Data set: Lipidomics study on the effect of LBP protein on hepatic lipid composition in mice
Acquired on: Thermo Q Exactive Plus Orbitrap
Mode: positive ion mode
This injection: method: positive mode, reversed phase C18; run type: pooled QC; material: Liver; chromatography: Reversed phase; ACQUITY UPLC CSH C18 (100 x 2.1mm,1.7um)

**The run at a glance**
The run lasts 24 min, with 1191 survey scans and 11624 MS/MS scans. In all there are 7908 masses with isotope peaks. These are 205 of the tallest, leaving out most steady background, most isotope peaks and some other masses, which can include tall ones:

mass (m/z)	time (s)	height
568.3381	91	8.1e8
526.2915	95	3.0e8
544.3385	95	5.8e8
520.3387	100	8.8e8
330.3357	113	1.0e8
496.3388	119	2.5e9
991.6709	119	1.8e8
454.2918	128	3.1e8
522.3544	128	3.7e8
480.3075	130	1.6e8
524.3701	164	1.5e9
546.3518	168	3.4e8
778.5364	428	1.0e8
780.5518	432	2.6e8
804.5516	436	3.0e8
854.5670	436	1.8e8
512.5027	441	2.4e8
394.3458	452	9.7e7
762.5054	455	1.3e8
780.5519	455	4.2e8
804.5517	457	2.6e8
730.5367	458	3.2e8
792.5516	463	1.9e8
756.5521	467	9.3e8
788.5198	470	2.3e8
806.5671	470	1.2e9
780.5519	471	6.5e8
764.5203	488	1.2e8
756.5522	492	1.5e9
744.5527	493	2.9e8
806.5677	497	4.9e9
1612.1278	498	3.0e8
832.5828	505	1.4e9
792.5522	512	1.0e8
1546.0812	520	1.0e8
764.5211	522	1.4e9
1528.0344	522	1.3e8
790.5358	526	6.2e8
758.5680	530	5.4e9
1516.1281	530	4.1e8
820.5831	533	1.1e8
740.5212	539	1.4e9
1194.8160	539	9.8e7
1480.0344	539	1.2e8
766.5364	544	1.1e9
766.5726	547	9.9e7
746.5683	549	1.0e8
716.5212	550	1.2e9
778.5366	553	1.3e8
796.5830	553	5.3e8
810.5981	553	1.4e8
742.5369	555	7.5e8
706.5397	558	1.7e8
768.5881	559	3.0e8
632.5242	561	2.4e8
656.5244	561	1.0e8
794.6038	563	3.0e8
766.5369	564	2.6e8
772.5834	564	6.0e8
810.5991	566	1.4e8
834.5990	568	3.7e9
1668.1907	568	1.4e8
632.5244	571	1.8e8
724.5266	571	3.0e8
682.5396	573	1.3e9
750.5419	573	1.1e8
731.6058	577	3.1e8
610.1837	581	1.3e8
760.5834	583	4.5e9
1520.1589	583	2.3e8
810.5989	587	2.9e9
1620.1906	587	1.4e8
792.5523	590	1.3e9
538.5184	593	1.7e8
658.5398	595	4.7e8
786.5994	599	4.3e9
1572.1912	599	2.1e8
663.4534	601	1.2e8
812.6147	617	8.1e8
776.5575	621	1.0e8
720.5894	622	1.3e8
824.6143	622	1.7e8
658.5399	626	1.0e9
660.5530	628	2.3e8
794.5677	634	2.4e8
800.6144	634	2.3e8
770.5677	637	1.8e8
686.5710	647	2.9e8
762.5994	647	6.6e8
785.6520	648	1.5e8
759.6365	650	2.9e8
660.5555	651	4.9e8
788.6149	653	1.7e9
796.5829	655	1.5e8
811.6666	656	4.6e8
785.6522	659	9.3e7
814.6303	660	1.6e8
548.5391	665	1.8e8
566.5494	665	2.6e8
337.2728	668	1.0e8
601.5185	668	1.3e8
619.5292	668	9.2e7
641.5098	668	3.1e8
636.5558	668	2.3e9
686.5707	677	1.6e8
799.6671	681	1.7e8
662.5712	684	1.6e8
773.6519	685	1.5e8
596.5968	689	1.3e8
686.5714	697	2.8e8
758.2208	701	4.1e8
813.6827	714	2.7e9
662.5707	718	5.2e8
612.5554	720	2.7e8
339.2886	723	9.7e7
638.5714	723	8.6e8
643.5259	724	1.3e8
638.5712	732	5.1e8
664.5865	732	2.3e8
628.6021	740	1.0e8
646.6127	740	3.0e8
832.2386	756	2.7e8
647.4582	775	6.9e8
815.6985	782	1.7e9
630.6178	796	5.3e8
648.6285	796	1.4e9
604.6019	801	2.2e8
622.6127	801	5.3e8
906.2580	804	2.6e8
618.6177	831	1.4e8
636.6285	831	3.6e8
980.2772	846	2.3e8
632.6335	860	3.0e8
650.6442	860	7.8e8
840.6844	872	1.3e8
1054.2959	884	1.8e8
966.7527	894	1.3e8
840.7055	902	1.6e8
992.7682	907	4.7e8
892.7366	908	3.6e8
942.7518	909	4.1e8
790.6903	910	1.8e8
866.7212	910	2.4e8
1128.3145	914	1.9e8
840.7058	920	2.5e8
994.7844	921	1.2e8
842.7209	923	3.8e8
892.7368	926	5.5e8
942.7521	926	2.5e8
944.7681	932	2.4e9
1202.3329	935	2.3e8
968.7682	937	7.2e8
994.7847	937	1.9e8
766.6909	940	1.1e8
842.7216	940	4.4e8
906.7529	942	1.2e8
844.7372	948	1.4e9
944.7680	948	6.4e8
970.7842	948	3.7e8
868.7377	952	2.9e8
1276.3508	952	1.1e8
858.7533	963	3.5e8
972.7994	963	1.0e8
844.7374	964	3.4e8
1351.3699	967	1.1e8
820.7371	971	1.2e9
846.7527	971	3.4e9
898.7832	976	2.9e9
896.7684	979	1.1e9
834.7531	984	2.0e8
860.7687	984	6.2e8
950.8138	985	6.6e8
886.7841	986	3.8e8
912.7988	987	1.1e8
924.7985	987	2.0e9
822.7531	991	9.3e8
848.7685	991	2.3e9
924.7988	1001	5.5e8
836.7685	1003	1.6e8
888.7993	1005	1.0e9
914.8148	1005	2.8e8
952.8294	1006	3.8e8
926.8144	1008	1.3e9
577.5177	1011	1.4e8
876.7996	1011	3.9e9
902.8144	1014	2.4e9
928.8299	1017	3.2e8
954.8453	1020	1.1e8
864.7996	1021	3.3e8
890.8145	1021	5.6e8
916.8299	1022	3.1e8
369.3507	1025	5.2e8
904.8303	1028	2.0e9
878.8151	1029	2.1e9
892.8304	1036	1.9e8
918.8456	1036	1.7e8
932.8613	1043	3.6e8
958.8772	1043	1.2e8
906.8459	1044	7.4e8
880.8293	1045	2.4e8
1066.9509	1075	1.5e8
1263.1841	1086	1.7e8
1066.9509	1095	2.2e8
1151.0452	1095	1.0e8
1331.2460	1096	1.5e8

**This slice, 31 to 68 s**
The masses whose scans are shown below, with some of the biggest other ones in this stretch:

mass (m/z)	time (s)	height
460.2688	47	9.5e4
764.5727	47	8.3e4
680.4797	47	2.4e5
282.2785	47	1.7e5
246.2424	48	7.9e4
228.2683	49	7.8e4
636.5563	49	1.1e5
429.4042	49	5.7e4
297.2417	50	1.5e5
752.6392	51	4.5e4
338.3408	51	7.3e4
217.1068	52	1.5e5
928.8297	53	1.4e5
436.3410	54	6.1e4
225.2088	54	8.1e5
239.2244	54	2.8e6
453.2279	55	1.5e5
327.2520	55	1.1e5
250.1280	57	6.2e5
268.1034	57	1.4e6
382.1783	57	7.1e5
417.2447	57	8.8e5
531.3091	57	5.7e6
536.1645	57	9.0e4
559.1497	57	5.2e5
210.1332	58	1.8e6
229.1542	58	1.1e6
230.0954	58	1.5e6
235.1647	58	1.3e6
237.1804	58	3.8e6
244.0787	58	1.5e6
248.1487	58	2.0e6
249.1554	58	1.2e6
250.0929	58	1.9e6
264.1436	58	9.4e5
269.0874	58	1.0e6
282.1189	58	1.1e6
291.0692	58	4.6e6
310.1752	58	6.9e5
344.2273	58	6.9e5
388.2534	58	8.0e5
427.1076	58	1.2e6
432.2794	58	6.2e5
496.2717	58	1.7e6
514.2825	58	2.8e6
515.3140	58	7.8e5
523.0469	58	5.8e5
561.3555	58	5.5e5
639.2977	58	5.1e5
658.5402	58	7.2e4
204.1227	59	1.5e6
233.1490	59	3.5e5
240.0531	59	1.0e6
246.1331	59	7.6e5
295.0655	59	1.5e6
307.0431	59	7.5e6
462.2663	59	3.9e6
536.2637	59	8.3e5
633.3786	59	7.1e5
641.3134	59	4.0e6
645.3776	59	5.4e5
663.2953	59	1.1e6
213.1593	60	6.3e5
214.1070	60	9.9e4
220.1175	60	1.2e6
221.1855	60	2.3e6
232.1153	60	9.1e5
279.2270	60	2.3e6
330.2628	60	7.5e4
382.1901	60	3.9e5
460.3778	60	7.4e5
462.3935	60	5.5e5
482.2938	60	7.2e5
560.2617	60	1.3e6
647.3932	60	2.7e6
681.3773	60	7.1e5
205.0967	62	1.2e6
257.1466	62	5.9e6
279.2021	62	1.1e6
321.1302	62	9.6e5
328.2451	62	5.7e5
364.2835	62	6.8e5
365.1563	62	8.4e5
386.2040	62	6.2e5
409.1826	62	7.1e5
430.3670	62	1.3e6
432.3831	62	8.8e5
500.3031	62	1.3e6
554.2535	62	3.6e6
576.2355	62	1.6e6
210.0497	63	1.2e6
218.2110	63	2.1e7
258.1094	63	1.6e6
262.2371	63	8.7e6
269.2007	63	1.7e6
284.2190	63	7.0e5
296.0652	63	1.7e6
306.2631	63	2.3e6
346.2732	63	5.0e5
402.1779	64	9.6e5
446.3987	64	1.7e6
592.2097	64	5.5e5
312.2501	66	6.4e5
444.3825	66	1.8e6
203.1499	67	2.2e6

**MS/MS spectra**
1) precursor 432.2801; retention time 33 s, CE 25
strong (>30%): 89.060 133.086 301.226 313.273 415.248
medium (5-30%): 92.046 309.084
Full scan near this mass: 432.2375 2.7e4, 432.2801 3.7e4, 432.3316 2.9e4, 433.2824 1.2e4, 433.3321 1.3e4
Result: Tentative composition C18H42NO10+. The spectrum may be mixed.
Peak formulas, by exact mass: 133.086 = C6H13O3+; 89.060 = C4H9O2+

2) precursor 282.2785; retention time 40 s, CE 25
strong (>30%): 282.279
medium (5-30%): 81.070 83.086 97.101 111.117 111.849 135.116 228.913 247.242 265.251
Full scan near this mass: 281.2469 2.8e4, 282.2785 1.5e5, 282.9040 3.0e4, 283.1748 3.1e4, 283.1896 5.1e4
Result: Composition C18H36NO+; not identified further.
Peak formulas, by exact mass: 282.279 = precursor; 247.242 = C18H31+; 135.116 = C10H15+; 111.117 = C8H15+; 97.101 = C7H13+; 83.086 = C6H11+; 81.070 = C6H9+

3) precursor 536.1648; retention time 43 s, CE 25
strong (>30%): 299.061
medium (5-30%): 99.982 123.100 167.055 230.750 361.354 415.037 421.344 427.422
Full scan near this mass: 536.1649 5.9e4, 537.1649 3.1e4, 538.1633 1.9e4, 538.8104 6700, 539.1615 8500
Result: Reads as siloxane background ion.

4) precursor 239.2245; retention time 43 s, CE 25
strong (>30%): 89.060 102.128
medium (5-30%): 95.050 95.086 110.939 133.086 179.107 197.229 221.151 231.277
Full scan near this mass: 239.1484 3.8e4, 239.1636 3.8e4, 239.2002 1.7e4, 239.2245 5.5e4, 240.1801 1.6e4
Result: By mass alone: 102.128 C6H16N+. The spectrum may be mixed.

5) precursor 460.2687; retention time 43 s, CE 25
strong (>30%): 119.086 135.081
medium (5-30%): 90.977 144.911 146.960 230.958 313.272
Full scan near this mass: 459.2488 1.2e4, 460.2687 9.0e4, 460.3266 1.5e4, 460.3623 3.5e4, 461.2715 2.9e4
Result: Tentative composition C26H38NO6+. This scan alone may not settle the call.
Peak formulas, by exact mass: 135.081 = C9H11O+; 119.086 = C9H11+

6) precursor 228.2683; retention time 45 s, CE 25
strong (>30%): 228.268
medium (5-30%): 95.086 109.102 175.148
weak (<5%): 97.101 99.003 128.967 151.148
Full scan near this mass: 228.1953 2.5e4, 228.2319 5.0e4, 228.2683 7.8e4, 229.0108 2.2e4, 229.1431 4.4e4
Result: Composition C15H34N+; not identified further. This scan alone may not settle the call. The spectrum may be mixed.

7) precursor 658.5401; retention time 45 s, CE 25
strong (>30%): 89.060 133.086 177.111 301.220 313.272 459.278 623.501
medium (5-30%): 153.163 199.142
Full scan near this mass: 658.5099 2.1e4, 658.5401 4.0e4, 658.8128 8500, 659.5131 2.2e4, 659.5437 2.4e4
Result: Composition C41H72NO5+; not identified further. This scan alone may not settle the call.

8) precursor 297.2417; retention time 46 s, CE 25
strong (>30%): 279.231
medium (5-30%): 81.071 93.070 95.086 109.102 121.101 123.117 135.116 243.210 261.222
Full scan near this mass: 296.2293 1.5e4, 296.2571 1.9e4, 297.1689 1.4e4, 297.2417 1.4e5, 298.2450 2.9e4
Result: Composition C18H33O3+; not identified further.
Peak formulas, by exact mass: 261.222 = C18H29O+; 135.116 = C10H15+; 123.117 = C9H15+; 121.101 = C9H13+; 109.102 = C8H13+; 95.086 = C7H11+; 93.070 = C7H9+; 81.071 = C6H9+

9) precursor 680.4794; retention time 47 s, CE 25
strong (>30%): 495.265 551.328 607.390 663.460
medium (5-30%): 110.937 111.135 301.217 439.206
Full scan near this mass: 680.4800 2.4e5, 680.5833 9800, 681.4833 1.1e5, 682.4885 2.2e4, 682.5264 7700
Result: Likely Tris(2,4-di-tert-butylphenyl)phosphate, CC(C)(C)c1ccc(OP(=O)(Oc2ccc(C(C)(C)C)cc2C(C)(C)C)Oc2ccc(C(C)(C)C)cc2C(C)(C)C)c(C(C)(C)C)c1 or a close isomer (C42H63O4P, [M+NH4]+). Likely class: Organic phosphoric acids and derivatives.
Ranked candidates for C42H63O4P [M+NH4]+: Tris(2,4-di-tert-butylphenyl)phosphate, CC(C)(C)c1ccc(OP(=O)(Oc2ccc(C(C)(C)C)cc2C(C)(C)C)Oc2ccc(C(C)(C)C)cc2C(C)(C)C)c(C(C)(C)C)c1 0.35; tris(3,5-ditert-butylphenyl) phosphate, CC(C)(C)c1cc(OP(=O)(Oc2cc(C(C)(C)C)cc(C(C)(C)C)c2)Oc2cc(C(C)(C)C)cc(C(C)(C)C)c2)cc(C(C)(C)C)c1 0.04; not listed 0.61
Peak formulas, by exact mass: 607.390 = C38H56O4P+; 551.328 = C34H48O4P+; 495.265 = C30H40O4P+; 439.206 = C26H32O4P+

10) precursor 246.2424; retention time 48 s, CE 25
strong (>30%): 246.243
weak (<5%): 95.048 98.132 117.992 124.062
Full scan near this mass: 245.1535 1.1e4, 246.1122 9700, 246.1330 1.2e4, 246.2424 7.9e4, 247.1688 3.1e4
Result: Tentative composition C14H32NO2+.

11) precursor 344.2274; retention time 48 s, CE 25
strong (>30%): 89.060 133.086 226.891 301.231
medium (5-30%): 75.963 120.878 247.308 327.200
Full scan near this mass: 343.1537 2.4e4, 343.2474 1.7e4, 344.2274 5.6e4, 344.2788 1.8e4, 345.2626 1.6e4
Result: Tentatively heptaethylene glycol, OCCOCCOCCOCCOCCOCCOCCO (C14H30O8, [M+NH4]+).

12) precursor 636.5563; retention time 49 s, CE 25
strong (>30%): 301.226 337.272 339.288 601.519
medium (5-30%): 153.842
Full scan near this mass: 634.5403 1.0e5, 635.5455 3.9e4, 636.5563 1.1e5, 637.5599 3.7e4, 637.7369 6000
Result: Composition C39H74NO5+; not identified further.

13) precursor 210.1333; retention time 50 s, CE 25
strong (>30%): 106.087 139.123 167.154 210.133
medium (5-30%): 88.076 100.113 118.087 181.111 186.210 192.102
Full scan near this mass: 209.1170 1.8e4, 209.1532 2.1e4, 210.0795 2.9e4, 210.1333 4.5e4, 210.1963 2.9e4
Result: Tentative composition C8H20NO5+. The spectrum may be mixed.

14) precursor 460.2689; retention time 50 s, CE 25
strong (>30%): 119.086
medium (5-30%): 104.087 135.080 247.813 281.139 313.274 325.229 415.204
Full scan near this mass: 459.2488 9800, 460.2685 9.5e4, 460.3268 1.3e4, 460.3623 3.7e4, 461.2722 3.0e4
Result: Tentative composition C26H38NO6+. This scan alone may not settle the call.
Peak formulas, by exact mass: 281.139 = C15H21O5+; 135.080 = C9H11O+; 119.086 = C9H11+

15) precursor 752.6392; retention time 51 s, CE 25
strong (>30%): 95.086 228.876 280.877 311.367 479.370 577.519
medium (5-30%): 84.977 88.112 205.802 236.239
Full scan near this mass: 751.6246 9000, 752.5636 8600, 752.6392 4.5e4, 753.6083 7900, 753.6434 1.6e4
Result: Tentative composition C45H86NO7+.

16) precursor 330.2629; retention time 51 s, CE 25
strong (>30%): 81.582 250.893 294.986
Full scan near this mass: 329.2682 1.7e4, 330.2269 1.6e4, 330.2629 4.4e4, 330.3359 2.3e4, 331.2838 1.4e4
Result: Tentative composition C18H36NO4+. This scan alone may not settle the call.

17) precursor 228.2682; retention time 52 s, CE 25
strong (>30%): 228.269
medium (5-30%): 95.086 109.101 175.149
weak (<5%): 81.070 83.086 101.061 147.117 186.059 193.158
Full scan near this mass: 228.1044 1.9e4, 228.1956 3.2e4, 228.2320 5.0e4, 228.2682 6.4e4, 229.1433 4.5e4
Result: Tentative composition C15H34N+. The spectrum may be mixed.

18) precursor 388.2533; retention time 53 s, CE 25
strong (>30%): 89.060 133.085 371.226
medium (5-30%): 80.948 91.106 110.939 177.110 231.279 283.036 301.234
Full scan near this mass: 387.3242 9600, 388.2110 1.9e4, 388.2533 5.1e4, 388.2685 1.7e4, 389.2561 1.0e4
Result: [M+NH4]+ of C16H34O9, probably Octaethylene glycol, OCCOCCOCCOCCOCCOCCOCCOCCO.

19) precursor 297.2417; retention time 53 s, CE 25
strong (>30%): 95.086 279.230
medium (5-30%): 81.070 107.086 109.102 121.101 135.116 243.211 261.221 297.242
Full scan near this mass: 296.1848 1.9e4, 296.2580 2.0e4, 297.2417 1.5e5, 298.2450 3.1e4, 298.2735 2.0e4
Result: Composition C18H33O3+; not identified further.
Peak formulas, by exact mass: 297.242 = precursor; 261.221 = C18H29O+; 243.211 = C18H27+; 135.116 = C10H15+; 121.101 = C9H13+; 109.102 = C8H13+; 107.086 = C8H11+; 95.086 = C7H11+; 81.070 = C6H9+

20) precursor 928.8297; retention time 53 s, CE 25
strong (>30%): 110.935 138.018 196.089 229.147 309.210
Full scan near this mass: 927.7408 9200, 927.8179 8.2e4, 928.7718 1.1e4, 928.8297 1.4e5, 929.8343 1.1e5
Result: Tentative composition C59H110NO6+. Likely class: Glycerolipids.
Peak formulas, by exact mass: 309.210 = C21H27NO+•; 229.147 = C15H19NO+•; 196.089 = C14H12O+•

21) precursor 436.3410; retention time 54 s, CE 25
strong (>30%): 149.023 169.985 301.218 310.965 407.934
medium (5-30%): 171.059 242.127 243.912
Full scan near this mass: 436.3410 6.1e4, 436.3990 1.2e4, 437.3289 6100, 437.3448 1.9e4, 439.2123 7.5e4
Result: Tentative composition C26H46NO4+. Another ion of the same compound would help confirm this. Much of the strong signal is not assigned to this ion.

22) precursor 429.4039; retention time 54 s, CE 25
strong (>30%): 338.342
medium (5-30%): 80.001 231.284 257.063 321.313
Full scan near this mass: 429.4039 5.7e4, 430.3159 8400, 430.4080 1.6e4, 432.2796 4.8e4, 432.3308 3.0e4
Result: Tentative composition C25H53N2O3+.
Peak formulas, by exact mass: 338.342 = C22H44NO+

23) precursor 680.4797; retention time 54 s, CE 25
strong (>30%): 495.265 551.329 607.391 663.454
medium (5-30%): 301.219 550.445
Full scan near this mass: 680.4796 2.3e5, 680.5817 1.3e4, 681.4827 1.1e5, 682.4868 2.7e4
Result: Likely Tris(2,4-di-tert-butylphenyl)phosphate, CC(C)(C)c1ccc(OP(=O)(Oc2ccc(C(C)(C)C)cc2C(C)(C)C)Oc2ccc(C(C)(C)C)cc2C(C)(C)C)c(C(C)(C)C)c1 or a close isomer (C42H63O4P, [M+NH4]+). Likely class: Organic phosphoric acids and derivatives.
Ranked candidates for C42H63O4P [M+NH4]+: Tris(2,4-di-tert-butylphenyl)phosphate, CC(C)(C)c1ccc(OP(=O)(Oc2ccc(C(C)(C)C)cc2C(C)(C)C)Oc2ccc(C(C)(C)C)cc2C(C)(C)C)c(C(C)(C)C)c1 0.36; tris(3,5-ditert-butylphenyl) phosphate, CC(C)(C)c1cc(OP(=O)(Oc2cc(C(C)(C)C)cc(C(C)(C)C)c2)Oc2cc(C(C)(C)C)cc(C(C)(C)C)c2)cc(C(C)(C)C)c1 0.04; not listed 0.60
Peak formulas, by exact mass: 663.454 = C42H64O4P+; 607.391 = C38H56O4P+; 551.329 = C34H48O4P+; 495.265 = C30H40O4P+

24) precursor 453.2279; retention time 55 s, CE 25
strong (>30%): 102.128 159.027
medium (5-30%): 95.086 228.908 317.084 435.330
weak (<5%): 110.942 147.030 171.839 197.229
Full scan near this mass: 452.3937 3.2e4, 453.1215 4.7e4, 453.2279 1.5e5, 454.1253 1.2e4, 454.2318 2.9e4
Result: By mass alone: 102.128 C6H16N+, 95.086 C7H11+.

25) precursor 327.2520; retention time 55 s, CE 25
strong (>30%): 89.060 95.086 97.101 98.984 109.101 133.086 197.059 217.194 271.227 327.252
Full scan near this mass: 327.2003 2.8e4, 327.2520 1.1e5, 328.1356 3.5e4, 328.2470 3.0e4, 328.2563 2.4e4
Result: Tentative composition C19H35O4+.
Peak formulas, by exact mass: 327.252 = precursor; 271.227 = C16H31O3+; 109.101 = C8H13+; 97.101 = C7H13+; 95.086 = C7H11+

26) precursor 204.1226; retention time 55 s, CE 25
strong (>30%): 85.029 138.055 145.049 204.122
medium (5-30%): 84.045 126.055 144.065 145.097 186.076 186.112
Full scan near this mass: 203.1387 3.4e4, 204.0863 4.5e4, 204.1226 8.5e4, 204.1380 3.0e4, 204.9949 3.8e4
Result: [M]+ of C9H18NO4; a weak lead is Acetylcarnitine, CC(=O)OC(CC(=O)O)C[N+](C)(C)C or something close to it. The spectrum may be mixed.
Peak formulas, by exact mass: 204.122 = precursor; 186.112 = C9H16NO3+; 145.049 = C6H9O4+; 144.065 = C6H10NO3+; 138.055 = C7H8NO2+; 126.055 = C6H8NO2+; 85.029 = C4H5O2+; 84.045 = C4H6NO+

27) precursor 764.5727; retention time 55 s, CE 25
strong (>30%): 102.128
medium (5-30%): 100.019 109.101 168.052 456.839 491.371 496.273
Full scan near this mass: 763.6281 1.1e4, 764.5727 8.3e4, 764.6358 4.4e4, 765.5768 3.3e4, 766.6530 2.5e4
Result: By mass alone: 109.101 C8H13+, 102.128 C6H16N+.

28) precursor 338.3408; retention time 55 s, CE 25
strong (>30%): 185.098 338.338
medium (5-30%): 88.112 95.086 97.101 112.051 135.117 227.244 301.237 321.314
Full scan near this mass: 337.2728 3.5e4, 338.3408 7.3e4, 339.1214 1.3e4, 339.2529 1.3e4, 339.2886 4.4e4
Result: Composition C22H44NO+; not identified further. This scan alone may not settle the call.

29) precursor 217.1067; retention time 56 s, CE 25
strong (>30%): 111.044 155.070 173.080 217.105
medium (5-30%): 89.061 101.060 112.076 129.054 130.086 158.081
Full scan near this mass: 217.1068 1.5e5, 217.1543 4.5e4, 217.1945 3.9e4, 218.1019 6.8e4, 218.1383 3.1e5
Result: By mass alone: 112.076 C6H10NO+, 111.044 C6H7O2+, 89.061 C4H9O2+.

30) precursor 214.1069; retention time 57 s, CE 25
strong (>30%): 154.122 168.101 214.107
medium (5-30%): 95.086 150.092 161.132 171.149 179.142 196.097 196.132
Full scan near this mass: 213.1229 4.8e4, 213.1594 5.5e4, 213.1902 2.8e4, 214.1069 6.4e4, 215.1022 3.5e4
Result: Composition C10H16NO4+; not identified further.

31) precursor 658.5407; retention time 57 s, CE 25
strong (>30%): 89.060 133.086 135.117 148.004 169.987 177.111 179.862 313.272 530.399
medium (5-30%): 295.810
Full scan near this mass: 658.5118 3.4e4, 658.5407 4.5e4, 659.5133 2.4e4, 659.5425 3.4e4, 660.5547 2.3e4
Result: Composition C41H72NO5+; not identified further. This scan alone may not settle the call.
Peak formulas, by exact mass: 530.399 = C33H54O5+•; 135.117 = C10H15+

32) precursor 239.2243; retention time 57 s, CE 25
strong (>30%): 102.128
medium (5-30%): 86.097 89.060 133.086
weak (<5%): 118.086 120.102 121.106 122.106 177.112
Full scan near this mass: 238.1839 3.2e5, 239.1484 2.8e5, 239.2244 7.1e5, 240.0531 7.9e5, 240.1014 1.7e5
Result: By mass alone: 102.128 C6H16N+, 86.097 C5H12N+.

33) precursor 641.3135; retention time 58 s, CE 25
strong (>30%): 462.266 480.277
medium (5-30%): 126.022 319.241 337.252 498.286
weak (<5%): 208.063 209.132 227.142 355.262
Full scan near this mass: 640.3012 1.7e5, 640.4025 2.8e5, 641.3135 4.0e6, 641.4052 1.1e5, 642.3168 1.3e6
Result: Tentative composition C28H53N2O10S2+.
Ranked candidates for C28H49NO10S2 [M+NH4]+: CC(CCC(=O)NCCS(=O)(=O)O)C1CCC2C3C(O)CC4CC(OS(=O)(=O)CCO)CCC4(C)C3CC(O)C12C (in silico) 0.15; not listed 0.85
Peak formulas, by exact mass: 337.252 = C16H37N2O3S+; 319.241 = C16H35N2O2S+; 126.022 = C2H8NO3S+

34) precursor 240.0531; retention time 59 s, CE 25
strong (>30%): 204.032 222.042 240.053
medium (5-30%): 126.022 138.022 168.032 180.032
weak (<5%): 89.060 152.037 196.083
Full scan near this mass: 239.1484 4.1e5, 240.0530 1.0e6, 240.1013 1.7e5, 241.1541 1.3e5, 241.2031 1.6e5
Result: Composition C7H14NO6S+; not identified further.
Ranked candidates for C7H15NO7S [M+H-H2O]+: O=CC(O)C(O)C(O)CNCCS(=O)(=O)O (in silico) 0.22; not listed 0.78
Peak formulas, by exact mass: 240.053 = precursor; 204.032 = C7H10NO4S+; 196.083 = C6H14NO6+; 180.032 = C5H10NO4S+; 168.032 = C4H10NO4S+; 152.037 = C4H10NO3S+; 138.022 = C3H8NO3S+; 126.022 = C2H8NO3S+; 89.060 = C4H9O2+

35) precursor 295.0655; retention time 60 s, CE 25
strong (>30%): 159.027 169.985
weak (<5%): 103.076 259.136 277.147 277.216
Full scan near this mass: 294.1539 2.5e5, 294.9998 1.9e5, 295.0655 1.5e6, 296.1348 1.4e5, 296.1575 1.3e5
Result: Ranked ion formulas (unconfirmed): C11H11N4O6+ 0.08.

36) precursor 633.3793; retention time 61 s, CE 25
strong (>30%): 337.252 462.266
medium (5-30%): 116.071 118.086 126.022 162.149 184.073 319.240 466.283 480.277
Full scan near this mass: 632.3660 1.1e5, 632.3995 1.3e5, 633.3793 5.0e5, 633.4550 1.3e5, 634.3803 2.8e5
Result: By mass alone: 162.149 C8H20NO2+, 118.086 C5H12NO2+, 116.071 C5H10NO2+.

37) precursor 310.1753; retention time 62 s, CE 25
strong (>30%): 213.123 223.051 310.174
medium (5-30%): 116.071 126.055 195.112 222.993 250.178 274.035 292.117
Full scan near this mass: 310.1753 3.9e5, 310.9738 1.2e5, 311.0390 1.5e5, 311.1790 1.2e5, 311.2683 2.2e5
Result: By mass alone: 116.071 C5H10NO2+.

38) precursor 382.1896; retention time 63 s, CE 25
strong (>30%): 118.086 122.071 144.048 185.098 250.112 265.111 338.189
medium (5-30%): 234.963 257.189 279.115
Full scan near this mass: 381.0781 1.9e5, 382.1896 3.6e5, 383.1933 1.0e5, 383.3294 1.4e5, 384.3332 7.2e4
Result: By mass alone: 122.071 C6H8N3+, 118.086 C5H12NO2+.

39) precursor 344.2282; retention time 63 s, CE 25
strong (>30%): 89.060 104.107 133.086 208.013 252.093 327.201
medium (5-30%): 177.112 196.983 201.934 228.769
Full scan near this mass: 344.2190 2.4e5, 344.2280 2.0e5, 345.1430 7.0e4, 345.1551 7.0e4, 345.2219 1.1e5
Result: Tentative composition C14H34NO8+. The spectrum may be mixed.
Peak formulas, by exact mass: 327.201 = C14H31O8+; 177.112 = C8H17O4+; 133.086 = C6H13O3+; 89.060 = C4H9O2+

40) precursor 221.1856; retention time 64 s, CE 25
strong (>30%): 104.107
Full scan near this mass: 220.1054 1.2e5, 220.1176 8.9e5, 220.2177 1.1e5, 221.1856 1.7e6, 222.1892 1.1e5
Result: Tentative composition C10H25N2O3+. This scan alone may not settle the call.
Peak formulas, by exact mass: 104.107 = C5H14NO+

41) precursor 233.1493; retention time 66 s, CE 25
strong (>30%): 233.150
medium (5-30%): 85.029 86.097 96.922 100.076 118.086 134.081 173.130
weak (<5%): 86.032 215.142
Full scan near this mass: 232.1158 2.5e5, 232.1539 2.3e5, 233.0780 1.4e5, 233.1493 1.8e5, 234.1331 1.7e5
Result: Tentative composition C10H21N2O4+. Likely class: Carboxylic acids and derivatives.
Peak formulas, by exact mass: 233.150 = precursor; 134.081 = C5H12NO3+; 118.086 = C5H12NO2+; 100.076 = C5H10NO+; 86.097 = C5H12N+; 85.029 = C4H5O2+

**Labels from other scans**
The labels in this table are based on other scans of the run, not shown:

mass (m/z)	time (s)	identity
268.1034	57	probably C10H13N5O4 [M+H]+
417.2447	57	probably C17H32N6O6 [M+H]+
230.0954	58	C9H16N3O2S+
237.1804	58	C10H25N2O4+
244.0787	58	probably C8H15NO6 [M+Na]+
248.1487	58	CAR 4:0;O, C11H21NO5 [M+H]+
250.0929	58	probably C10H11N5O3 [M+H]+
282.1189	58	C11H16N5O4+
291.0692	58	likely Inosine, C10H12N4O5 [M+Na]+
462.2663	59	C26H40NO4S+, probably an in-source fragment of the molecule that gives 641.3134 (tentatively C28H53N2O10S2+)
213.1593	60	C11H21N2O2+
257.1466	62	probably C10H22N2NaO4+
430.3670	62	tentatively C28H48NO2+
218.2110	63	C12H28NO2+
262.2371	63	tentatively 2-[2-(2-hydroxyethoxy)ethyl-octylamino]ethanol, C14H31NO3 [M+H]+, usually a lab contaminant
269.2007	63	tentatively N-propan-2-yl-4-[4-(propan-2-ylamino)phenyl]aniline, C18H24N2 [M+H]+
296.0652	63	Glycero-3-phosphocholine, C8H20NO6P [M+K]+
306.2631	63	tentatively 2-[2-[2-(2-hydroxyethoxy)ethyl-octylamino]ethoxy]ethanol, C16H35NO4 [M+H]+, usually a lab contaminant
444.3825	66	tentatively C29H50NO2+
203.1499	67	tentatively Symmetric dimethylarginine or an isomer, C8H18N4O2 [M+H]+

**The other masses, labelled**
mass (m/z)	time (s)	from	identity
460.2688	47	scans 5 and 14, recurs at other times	tentatively C26H38NO6+ (perhaps background, or a peak's tail)
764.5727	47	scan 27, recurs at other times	unknown (perhaps background, or a peak's tail)
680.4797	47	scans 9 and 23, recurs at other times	likely Tris(2,4-di-tert-butylphenyl)phosphate or an isomer, C42H63O4P [M+NH4]+, usually a lab contaminant (perhaps background, or a peak's tail)
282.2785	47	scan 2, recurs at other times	C18H36NO+ (perhaps background, or a peak's tail)
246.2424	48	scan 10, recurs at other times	tentatively C14H32NO2+ (perhaps background, or a peak's tail)
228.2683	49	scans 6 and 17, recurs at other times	probably C15H34N+ (the spectrum may be mixed) (perhaps background, or a peak's tail)
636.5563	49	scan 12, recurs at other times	probably C39H74NO5+ (perhaps background, or a peak's tail)
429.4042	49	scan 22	tentatively C25H53N2O3+
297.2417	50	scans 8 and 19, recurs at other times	C18H33O3+ (perhaps background, or a peak's tail)
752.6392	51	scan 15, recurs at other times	tentatively C45H86NO7+ (perhaps background, or a peak's tail)
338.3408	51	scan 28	probably C22H44NO+
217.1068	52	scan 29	unknown
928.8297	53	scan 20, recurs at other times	tentatively C59H110NO6+ (perhaps background, or a peak's tail)
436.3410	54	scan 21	tentatively C26H46NO4+ (the spectrum may be mixed)
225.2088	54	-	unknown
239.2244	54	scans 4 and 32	unknown
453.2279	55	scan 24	unknown
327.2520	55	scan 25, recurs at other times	tentatively C19H35O4+ (perhaps background, or a peak's tail)
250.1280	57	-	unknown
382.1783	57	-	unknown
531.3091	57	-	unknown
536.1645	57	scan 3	probably a siloxane background ion
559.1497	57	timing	probably [2M+Na]+ of the molecule that gives 291.0692 (likely Inosine)
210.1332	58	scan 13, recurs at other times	tentatively C8H20NO5+ (the spectrum may be mixed) (perhaps background, or a peak's tail)
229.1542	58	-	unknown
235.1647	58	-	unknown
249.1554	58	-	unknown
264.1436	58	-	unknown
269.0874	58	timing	probably [M+H]+ of the molecule that gives 291.0692 (likely Inosine)
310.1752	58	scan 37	unknown
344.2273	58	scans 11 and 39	tentatively heptaethylene glycol, C14H30O8 [M+NH4]+, usually a lab contaminant
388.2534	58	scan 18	likely Octaethylene glycol, C16H34O9 [M+NH4]+, usually a lab contaminant
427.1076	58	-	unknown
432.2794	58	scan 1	tentatively C18H42NO10+ (the spectrum may be mixed)
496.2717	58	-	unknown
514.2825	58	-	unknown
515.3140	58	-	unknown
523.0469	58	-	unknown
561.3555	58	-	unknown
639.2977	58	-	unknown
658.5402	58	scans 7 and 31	probably C41H72NO5+
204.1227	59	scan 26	tentatively Acetylcarnitine or an isomer, C9H18NO4 [M]+ (the spectrum may be mixed)
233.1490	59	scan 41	tentatively C10H21N2O4+
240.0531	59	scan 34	C7H14NO6S+
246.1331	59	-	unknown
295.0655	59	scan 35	unknown
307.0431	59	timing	probably [M+K]+ of the molecule that gives 291.0692 (likely Inosine)
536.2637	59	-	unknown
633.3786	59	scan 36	unknown
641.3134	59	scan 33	tentatively C28H53N2O10S2+
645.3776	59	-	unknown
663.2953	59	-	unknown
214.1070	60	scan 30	probably C10H16NO4+
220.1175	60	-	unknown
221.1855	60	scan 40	tentatively C10H25N2O3+
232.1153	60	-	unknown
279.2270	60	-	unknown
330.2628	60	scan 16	tentatively C18H36NO4+
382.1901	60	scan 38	unknown
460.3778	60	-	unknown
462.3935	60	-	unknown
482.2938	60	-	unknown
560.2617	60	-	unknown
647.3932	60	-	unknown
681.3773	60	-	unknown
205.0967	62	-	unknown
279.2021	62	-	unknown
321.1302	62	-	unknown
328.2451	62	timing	probably [M+Na]+ of the molecule that gives 306.2631 (C16H35NO4), usually a lab contaminant
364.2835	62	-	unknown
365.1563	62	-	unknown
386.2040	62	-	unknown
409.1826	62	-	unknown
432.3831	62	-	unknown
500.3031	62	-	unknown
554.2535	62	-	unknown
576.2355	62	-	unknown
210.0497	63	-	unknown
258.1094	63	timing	probably [M+H]+ of the molecule that gives 296.0652 (Glycero-3-phosphocholine)
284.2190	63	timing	probably [M+Na]+ of the molecule that gives 262.2371 (C14H31NO3), usually a lab contaminant
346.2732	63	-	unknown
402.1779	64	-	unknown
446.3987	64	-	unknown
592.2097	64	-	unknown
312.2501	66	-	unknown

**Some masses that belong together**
- At 58 s, 4 masses probably come from one molecule, likely Inosine (C10H12N4O5): 291.0692 [M+Na]+, 269.0874 [M+H]+, 307.0431 [M+K]+ and 559.1497 [2M+Na]+.
- At 63 s, 2 masses probably come from one molecule, Glycero-3-phosphocholine (C8H20NO6P): 296.0652 [M+K]+ and 258.1094 [M+H]+.
- At 63 s, 2 masses probably come from one molecule, tentatively 2-[2-(2-hydroxyethoxy)ethyl-octylamino]ethanol (C14H31NO3), usually a lab contaminant: 262.2371 [M+H]+ and 284.2190 [M+Na]+.
- At 63 s, 2 masses probably come from one molecule, tentatively 2-[2-[2-(2-hydroxyethoxy)ethyl-octylamino]ethoxy]ethanol (C16H35NO4), usually a lab contaminant: 306.2631 [M+H]+ and 328.2451 [M+Na]+.